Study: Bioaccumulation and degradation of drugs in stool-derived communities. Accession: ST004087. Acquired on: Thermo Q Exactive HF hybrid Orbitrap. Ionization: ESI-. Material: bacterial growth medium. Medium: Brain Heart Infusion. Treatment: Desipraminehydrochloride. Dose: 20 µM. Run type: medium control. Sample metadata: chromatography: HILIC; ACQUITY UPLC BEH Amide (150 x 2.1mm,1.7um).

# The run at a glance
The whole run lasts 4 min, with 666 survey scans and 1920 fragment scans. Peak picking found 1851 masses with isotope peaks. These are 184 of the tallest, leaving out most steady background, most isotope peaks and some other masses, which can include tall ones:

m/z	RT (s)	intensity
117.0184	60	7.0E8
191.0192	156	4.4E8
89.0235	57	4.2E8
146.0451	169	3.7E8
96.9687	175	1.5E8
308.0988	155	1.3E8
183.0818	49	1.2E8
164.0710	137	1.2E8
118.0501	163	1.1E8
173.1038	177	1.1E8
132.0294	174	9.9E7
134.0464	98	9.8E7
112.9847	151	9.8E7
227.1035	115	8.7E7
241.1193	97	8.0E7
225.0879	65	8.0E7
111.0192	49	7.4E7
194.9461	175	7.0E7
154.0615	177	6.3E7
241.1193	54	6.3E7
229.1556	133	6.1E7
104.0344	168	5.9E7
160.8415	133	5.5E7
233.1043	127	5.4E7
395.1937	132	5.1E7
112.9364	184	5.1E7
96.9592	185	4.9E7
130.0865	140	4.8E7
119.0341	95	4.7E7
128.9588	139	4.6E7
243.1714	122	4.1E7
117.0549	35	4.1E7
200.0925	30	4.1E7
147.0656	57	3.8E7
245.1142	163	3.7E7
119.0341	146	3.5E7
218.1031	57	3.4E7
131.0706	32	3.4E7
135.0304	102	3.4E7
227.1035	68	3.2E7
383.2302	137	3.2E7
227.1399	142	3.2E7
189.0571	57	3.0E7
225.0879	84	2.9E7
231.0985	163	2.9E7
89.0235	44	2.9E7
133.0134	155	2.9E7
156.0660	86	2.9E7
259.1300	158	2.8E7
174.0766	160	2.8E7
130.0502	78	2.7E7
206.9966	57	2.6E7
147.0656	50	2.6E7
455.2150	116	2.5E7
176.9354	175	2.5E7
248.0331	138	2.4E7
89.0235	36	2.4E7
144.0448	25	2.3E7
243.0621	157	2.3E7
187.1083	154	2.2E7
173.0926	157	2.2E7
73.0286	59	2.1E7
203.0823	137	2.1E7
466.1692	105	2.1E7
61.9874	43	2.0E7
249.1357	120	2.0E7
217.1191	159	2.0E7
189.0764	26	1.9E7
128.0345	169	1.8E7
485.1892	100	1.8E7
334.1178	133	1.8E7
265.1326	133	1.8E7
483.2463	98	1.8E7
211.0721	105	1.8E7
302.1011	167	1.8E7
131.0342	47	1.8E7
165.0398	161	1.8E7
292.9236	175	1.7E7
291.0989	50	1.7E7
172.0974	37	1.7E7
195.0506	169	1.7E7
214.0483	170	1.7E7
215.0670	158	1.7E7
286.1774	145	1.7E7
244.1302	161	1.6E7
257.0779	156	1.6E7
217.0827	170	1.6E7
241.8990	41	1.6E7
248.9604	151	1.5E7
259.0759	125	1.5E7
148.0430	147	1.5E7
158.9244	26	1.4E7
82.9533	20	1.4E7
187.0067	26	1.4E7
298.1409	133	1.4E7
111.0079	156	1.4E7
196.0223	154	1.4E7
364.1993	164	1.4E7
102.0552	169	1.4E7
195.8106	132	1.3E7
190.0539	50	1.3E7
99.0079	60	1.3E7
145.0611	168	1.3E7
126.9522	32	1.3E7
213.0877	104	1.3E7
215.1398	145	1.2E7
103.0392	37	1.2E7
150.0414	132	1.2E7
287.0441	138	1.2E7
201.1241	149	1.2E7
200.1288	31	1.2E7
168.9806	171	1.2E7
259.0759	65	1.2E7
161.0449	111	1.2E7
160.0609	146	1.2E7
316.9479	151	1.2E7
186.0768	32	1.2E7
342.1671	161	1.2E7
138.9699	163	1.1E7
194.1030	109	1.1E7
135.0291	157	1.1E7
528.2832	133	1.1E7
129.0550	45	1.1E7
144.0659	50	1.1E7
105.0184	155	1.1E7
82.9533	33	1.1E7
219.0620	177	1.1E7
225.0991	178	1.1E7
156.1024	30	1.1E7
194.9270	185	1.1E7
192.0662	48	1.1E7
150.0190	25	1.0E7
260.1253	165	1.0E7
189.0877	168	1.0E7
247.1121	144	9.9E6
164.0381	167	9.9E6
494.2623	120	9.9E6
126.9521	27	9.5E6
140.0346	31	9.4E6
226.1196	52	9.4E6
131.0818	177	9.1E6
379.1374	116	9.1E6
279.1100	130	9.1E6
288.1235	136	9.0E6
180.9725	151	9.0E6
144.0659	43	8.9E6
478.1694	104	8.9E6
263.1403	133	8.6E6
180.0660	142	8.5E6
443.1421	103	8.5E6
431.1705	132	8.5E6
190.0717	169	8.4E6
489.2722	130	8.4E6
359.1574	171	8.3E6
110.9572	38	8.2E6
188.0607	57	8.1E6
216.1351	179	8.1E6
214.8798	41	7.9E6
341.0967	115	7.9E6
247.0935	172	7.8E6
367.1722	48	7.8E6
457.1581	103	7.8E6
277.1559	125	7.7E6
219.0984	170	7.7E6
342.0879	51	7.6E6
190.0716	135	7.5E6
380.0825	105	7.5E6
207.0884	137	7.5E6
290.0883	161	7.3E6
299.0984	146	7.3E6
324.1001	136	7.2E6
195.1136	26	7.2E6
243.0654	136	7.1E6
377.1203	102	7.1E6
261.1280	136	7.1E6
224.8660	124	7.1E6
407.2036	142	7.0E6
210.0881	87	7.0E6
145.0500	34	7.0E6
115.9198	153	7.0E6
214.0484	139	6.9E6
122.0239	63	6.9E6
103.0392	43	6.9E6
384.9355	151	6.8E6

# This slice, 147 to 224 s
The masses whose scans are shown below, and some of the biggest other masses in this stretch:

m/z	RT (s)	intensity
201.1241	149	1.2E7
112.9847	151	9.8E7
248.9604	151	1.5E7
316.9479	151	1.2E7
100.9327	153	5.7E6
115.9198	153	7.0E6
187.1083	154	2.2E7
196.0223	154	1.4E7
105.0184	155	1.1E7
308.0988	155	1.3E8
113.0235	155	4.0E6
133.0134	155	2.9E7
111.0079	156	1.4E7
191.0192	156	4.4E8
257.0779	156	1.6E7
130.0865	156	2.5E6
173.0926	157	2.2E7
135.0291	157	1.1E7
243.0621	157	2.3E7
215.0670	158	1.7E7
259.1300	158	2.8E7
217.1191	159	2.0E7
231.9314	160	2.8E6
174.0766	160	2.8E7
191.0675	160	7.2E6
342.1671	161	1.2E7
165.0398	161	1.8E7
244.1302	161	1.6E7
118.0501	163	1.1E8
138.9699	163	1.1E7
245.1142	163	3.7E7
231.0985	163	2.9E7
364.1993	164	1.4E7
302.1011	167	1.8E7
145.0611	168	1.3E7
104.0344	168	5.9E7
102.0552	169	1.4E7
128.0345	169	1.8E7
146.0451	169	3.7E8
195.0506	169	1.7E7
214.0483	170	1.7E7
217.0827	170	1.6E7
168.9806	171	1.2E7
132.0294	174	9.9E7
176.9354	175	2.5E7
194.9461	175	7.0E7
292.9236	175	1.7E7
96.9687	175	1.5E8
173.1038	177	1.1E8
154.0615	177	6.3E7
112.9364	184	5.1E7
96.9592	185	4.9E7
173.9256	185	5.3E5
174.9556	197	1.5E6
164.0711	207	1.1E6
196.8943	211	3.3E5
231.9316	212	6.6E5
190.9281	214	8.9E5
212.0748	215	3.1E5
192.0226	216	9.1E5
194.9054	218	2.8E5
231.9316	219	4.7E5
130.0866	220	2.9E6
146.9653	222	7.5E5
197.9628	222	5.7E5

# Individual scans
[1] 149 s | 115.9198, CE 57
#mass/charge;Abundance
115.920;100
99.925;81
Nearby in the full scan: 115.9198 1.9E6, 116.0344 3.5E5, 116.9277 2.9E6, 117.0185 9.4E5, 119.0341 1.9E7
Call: Reads as inorganic or metal-containing ion. (p = 0.65)

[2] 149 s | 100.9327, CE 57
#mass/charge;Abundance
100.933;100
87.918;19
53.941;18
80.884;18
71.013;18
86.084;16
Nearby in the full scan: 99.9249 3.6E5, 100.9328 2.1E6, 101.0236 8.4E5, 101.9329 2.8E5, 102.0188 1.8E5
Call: Reads as inorganic or metal-containing ion. (p = 0.65)

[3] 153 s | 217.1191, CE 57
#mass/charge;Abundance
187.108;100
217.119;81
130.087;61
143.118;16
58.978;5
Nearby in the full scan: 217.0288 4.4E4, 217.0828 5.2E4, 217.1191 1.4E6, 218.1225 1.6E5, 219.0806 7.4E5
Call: [M-H]- of C9H18N2O4; probably Serylleucine, CC(C)CC(NC(=O)C(N)CO)C(=O)O or a near isomer. (p = 0.72). Class: Carboxylic acids and derivatives.
Assigned peaks:
  130.087 = C6H12NO2-
  143.118 = C7H15N2O-
  187.108 = C8H15N2O3-
  217.119 = C9H17N2O4- (precursor)
Structure candidates for C9H18N2O4 [M-H]-, most likely first:
  Serylleucine, CC(C)CC(NC(=O)C(N)CO)C(=O)O, p=39%
  Ser-Ile, CCC(C)C(NC(=O)C(N)CO)C(=O)O, p=12%
  other, p=49%

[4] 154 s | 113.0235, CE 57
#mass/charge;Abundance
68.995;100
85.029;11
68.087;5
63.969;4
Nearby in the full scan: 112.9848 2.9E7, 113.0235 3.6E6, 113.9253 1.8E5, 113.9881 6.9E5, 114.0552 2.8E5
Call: Composition C5H5O3-; not identified further. This scan alone may not settle the call. Some main peaks are unassigned, so the spectrum may be mixed. The spectrum may be mixed.

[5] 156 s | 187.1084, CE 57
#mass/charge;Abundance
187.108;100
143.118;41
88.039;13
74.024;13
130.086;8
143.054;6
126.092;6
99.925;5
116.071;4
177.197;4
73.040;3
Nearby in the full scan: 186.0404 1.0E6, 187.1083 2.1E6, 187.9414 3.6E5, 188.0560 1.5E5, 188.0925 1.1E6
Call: Likely formula C8H16N2O3 ([M-H]-, ion C8H15N2O3-). (p = 0.89). Class: Carboxylic acids and derivatives.
Assigned peaks:
  73.040 = C2H5N2O-
  74.024 = C2H4NO2-
  88.039 = C3H6NO2-
  116.071 = C5H10NO2-
  126.092 = C7H12NO-
  130.086 = C6H12NO2-
  143.118 = C7H15N2O-
  187.108 = C8H15N2O3- (precursor)
Structure candidates for C8H16N2O3 [M-H]-, most likely first:
  Gly-Leu, CC(C)CC(NC(=O)CN)C(=O)O, p=22%
  Ala-Val, CC(N)C(=O)NC(C(=O)O)C(C)C, p=9%
  Gly-Ile, CCC(C)C(NC(=O)CN)C(=O)O, p=6%
  other, p=63%

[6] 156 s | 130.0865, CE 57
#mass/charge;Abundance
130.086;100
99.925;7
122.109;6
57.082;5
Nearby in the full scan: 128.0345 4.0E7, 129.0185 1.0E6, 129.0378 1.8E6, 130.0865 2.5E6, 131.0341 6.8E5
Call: Ion formula probably C6H12NO2-. May be an in-source fragment.

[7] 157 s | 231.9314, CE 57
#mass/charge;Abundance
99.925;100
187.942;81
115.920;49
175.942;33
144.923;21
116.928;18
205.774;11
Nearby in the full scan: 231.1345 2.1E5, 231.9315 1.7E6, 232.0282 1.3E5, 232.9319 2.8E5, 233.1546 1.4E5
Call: Reads as inorganic or metal-containing ion. (p = 0.80)

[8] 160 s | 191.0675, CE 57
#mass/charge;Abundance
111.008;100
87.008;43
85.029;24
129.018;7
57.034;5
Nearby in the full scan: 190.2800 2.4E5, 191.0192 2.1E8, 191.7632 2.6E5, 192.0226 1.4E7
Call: Ion formula probably C6H11N2O5-. (p = 0.80) The spectrum may be mixed.
Assigned peaks:
  57.034 = C3H5O-
  85.029 = C4H5O2-
  87.008 = C3H3O3-
  111.008 = C5H3O3-
  129.018 = C5H5O4-

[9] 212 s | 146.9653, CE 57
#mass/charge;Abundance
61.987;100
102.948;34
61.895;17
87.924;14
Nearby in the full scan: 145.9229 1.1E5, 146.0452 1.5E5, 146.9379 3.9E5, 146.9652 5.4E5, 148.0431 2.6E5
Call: Reads as inorganic or metal-containing ion. This scan alone may not settle the call. (p = 0.78) The spectrum may be mixed.

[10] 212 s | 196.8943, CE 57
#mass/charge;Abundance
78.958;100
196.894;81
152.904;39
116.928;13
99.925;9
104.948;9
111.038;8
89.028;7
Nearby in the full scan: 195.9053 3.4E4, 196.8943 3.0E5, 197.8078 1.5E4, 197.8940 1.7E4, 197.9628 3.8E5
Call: Mass differences fit CO2 to 152.904.

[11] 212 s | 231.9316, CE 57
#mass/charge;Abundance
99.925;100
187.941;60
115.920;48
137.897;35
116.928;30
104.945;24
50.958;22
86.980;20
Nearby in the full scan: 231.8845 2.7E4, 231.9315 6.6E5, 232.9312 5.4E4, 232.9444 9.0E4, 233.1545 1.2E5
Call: Reads as inorganic or metal-containing ion. (p = 0.80)

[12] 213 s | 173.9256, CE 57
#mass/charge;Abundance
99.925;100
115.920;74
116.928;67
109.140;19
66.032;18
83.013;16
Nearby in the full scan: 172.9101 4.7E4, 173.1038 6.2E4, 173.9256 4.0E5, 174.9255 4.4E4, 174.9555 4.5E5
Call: Reads as metal adduct ion. (p = 0.86)

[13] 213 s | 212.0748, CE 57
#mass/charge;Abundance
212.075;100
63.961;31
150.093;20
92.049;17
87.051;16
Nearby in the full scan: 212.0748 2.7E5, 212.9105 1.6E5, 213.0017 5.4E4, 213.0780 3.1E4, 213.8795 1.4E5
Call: Ion formula probably C10H14NO2S-. (p = 0.62).
Assigned peaks:
  92.049 = C6H6N-
  150.093 = C9H12NO-
  212.075 = C10H14NO2S- (precursor)
Structure candidates for C10H15NO2S [M-H]-, most likely first:
  CC1(C)C2CCC13CS(=O)(=O)N=C3C2, p=10%
  other, p=90%

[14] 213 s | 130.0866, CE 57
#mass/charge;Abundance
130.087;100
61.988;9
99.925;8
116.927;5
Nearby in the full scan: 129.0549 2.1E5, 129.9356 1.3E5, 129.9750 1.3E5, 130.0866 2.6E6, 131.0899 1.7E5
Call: Ion formula probably C6H12NO2-.

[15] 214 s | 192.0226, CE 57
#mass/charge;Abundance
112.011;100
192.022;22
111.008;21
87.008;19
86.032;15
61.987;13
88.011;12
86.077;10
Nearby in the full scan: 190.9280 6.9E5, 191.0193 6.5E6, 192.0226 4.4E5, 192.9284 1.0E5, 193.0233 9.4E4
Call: Composition C6H7O7-; not identified further. What was isolated is the M+1 isotope of that ion.

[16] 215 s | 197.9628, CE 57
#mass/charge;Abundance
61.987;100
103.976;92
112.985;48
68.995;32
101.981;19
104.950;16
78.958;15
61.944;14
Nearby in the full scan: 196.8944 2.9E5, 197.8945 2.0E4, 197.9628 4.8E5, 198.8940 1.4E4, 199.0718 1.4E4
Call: Reads as salt cluster ion (C2NO5F3Na-). (p = 0.97)

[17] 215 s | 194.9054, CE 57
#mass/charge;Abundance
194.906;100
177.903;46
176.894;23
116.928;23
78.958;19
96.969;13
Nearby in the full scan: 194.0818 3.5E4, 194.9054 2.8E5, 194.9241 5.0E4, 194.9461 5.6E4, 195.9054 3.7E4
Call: Reads as inorganic or metal-containing ion. (p = 0.80)

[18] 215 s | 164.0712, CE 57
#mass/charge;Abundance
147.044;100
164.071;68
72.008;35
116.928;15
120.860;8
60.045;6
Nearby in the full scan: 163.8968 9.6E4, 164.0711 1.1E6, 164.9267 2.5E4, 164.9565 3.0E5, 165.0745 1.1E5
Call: Likely Phenylalanine, NC(Cc1ccccc1)C(=O)O (C9H11NO2, [M-H]-). (p = 0.75). Class: Carboxylic acids and derivatives.
Assigned peaks:
  60.045 = C2H6NO-
  72.008 = C2H2NO2-
  147.044 = C9H7O2-
  164.071 = C9H10NO2- (precursor)
Structure candidates for C9H11NO2 [M-H]-, most likely first:
  Phenylalanine, NC(Cc1ccccc1)C(=O)O, p=75%
  other, p=25%

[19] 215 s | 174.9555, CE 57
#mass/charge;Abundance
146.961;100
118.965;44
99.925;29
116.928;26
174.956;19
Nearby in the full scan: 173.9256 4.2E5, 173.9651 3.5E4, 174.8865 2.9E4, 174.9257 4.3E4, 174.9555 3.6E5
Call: Reads as inorganic or metal-containing ion. (p = 0.80)

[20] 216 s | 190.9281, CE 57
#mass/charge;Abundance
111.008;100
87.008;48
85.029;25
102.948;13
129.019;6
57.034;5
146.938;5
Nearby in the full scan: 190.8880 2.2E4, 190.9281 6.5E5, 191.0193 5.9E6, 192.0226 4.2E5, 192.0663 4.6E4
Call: Reads as inorganic or metal-containing ion. This scan alone may not settle the call. (p = 0.78) The spectrum may be mixed.

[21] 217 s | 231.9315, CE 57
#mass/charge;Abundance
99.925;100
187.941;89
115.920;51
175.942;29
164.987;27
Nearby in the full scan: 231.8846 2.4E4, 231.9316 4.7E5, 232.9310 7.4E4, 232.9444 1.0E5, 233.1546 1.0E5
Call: Reads as inorganic or metal-containing ion. (p = 0.65)

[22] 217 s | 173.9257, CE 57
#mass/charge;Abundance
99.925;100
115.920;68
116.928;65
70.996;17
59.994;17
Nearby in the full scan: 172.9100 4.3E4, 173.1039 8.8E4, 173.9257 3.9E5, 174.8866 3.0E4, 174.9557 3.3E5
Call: Reads as metal adduct ion. (p = 0.86)

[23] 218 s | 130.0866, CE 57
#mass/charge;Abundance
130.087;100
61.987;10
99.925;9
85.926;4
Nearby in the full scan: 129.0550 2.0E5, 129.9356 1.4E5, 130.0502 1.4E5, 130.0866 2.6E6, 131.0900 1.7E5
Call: Ion formula probably C6H12NO2-.

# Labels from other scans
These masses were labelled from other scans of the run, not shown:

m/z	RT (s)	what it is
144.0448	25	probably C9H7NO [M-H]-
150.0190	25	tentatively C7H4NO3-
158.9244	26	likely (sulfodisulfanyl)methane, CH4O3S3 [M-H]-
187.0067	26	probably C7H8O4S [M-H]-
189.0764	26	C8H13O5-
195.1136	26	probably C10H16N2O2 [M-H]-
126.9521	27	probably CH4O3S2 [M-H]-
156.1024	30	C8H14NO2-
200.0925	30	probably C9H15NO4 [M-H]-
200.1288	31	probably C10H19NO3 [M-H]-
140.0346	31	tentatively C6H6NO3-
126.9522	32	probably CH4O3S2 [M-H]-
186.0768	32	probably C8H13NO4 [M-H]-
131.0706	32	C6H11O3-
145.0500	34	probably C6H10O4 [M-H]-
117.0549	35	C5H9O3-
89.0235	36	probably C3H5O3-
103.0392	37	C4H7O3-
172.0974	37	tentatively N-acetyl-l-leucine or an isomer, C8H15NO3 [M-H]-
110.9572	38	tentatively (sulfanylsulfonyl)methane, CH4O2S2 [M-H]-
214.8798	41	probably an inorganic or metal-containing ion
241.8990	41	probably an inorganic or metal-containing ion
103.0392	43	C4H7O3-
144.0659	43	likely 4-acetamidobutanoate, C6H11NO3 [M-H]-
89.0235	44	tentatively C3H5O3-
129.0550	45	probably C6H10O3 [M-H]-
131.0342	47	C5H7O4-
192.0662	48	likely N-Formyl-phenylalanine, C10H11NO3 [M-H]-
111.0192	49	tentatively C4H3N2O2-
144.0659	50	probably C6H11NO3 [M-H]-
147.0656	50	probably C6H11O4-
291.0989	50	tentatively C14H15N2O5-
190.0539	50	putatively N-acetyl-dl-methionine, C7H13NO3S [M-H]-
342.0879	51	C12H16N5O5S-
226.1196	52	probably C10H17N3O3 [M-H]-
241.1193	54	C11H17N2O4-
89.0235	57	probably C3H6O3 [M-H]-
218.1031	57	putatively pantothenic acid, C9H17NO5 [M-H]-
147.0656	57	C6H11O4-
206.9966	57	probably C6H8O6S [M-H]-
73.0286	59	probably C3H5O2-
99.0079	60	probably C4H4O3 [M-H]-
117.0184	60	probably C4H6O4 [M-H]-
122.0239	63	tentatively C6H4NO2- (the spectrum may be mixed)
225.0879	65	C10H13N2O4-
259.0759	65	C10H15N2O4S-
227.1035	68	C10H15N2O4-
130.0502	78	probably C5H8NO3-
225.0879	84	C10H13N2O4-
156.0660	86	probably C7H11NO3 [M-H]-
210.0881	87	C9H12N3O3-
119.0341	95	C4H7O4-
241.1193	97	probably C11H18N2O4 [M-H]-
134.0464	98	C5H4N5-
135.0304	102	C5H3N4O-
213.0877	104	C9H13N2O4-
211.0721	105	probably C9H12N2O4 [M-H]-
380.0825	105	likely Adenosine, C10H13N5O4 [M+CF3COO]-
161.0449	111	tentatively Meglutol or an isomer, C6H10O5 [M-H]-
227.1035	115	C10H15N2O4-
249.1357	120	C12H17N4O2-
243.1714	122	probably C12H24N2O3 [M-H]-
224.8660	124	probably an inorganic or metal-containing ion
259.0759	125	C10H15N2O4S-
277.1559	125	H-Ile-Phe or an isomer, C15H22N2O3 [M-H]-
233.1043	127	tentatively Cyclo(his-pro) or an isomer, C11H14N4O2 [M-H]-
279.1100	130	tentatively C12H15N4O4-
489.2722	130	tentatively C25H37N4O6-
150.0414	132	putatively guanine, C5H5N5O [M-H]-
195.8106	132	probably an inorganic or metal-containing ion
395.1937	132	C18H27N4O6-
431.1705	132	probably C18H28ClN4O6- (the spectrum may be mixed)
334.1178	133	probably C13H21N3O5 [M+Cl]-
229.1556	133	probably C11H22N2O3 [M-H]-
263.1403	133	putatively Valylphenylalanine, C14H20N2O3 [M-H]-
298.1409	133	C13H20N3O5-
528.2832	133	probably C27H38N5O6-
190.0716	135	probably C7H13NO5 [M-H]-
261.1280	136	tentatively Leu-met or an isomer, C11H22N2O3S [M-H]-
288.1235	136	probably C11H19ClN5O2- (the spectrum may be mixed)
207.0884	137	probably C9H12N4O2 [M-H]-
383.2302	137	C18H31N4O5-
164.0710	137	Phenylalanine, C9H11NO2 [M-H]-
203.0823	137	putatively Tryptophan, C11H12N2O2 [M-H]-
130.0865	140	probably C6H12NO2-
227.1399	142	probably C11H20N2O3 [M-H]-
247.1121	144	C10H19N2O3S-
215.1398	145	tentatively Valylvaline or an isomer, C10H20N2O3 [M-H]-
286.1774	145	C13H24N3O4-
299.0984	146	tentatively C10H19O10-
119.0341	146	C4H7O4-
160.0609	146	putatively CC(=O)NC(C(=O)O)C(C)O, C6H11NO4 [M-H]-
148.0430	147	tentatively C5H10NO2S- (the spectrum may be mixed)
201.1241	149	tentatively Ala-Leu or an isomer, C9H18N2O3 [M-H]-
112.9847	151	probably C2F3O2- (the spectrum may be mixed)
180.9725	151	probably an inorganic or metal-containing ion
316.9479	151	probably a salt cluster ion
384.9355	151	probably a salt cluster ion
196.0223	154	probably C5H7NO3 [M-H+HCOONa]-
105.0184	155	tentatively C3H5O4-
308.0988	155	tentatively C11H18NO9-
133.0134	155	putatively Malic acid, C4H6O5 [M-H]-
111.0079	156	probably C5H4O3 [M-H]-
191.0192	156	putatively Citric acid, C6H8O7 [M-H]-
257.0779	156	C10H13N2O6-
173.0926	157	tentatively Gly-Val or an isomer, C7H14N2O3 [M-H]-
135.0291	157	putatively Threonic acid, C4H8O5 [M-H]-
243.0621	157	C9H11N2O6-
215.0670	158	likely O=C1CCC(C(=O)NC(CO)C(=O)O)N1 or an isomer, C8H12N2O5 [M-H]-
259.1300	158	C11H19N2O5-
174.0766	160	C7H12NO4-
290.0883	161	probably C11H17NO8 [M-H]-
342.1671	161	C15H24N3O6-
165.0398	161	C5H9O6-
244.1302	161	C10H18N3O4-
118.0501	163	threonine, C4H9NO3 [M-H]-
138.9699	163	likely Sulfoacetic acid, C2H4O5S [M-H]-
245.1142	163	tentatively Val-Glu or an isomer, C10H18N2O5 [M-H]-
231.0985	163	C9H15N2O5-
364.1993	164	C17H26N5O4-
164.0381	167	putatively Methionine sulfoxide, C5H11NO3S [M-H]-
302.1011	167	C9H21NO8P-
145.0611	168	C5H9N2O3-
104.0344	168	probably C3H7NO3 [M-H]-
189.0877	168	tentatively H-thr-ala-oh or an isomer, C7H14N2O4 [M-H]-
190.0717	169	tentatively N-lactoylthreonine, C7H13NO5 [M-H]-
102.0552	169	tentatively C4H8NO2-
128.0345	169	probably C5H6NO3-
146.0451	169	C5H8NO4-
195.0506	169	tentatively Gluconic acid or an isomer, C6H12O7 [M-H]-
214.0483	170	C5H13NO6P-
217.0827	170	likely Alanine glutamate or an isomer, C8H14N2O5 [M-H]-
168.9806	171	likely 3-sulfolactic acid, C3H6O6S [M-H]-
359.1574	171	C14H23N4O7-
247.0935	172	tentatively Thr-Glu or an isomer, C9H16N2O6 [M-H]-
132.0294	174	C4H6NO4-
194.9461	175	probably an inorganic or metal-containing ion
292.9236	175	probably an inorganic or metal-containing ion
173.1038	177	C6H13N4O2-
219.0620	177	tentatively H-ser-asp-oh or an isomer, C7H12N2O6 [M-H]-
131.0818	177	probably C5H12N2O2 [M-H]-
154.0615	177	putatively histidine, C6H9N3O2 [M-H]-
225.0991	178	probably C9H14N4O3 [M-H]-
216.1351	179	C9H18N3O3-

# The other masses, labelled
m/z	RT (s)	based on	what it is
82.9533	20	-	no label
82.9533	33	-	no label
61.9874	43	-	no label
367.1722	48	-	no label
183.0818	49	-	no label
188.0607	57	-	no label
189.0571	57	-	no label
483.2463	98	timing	probably [2M-H]- of the molecule that gives 241.1193 (C11H18N2O4)
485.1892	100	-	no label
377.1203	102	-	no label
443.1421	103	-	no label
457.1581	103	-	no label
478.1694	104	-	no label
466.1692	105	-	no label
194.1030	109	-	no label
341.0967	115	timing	probably [M+CF3COO]- of the molecule that gives 227.1035 (C10H16N2O4)
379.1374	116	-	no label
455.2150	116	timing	probably [2M-H]- of the molecule that gives 227.1035 (C10H16N2O4)
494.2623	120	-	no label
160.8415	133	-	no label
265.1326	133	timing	probably [M+Cl]- of the molecule that gives 229.1556 (C11H22N2O3)
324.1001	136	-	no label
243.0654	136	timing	probably [M+Cl]- of the molecule that gives 207.0884 (C9H12N4O2)
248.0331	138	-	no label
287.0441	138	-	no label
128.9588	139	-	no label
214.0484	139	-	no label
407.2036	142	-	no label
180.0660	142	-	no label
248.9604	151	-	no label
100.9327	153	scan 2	probably an inorganic or metal-containing ion
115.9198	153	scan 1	probably an inorganic or metal-containing ion
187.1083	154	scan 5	probably C8H16N2O3 [M-H]-
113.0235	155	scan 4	probably C5H5O3- (the spectrum may be mixed)
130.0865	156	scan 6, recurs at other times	tentatively C6H12NO2- (perhaps background, or a peak's tail)
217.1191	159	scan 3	likely Serylleucine or an isomer, C9H18N2O4 [M-H]-
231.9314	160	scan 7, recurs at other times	probably an inorganic or metal-containing ion (perhaps background, or a peak's tail)
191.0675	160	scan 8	tentatively C6H11N2O5- (the spectrum may be mixed)
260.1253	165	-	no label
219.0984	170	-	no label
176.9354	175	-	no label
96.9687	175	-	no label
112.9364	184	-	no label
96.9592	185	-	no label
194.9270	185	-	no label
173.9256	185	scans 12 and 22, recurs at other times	probably a metal adduct ion (perhaps background, or a peak's tail)
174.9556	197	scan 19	probably an inorganic or metal-containing ion
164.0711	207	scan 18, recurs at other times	likely Phenylalanine, C9H11NO2 [M-H]- (perhaps background, or a peak's tail)
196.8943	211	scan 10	no label
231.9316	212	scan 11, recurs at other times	probably an inorganic or metal-containing ion (perhaps background, or a peak's tail)
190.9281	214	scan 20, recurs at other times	probably an inorganic or metal-containing ion (perhaps background, or a peak's tail)
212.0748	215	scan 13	tentatively C10H14NO2S-
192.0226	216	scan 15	perhaps an isotope peak of C6H7O7-
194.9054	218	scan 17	probably an inorganic or metal-containing ion
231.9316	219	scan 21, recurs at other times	probably an inorganic or metal-containing ion (perhaps background, or a peak's tail)
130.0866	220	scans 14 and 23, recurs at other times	tentatively C6H12NO2- (perhaps background, or a peak's tail)
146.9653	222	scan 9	probably an inorganic or metal-containing ion
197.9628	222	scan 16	probably a salt cluster ion

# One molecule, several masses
- At 97 s, 2 masses probably come from one molecule, C11H18N2O4: 241.1193 [M-H]- and 483.2463 [2M-H]-.
- At 115 s, 3 masses probably come from one molecule, C10H16N2O4: 227.1035 [M-H]-, 341.0967 [M+CF3COO]- and 455.2150 [2M-H]-.
- At 133 s, 2 masses probably come from one molecule, C11H22N2O3: 229.1556 [M-H]- and 265.1326 [M+Cl]-.
- At 137 s, 2 masses probably come from one molecule, C9H12N4O2: 207.0884 [M-H]- and 243.0654 [M+Cl]-.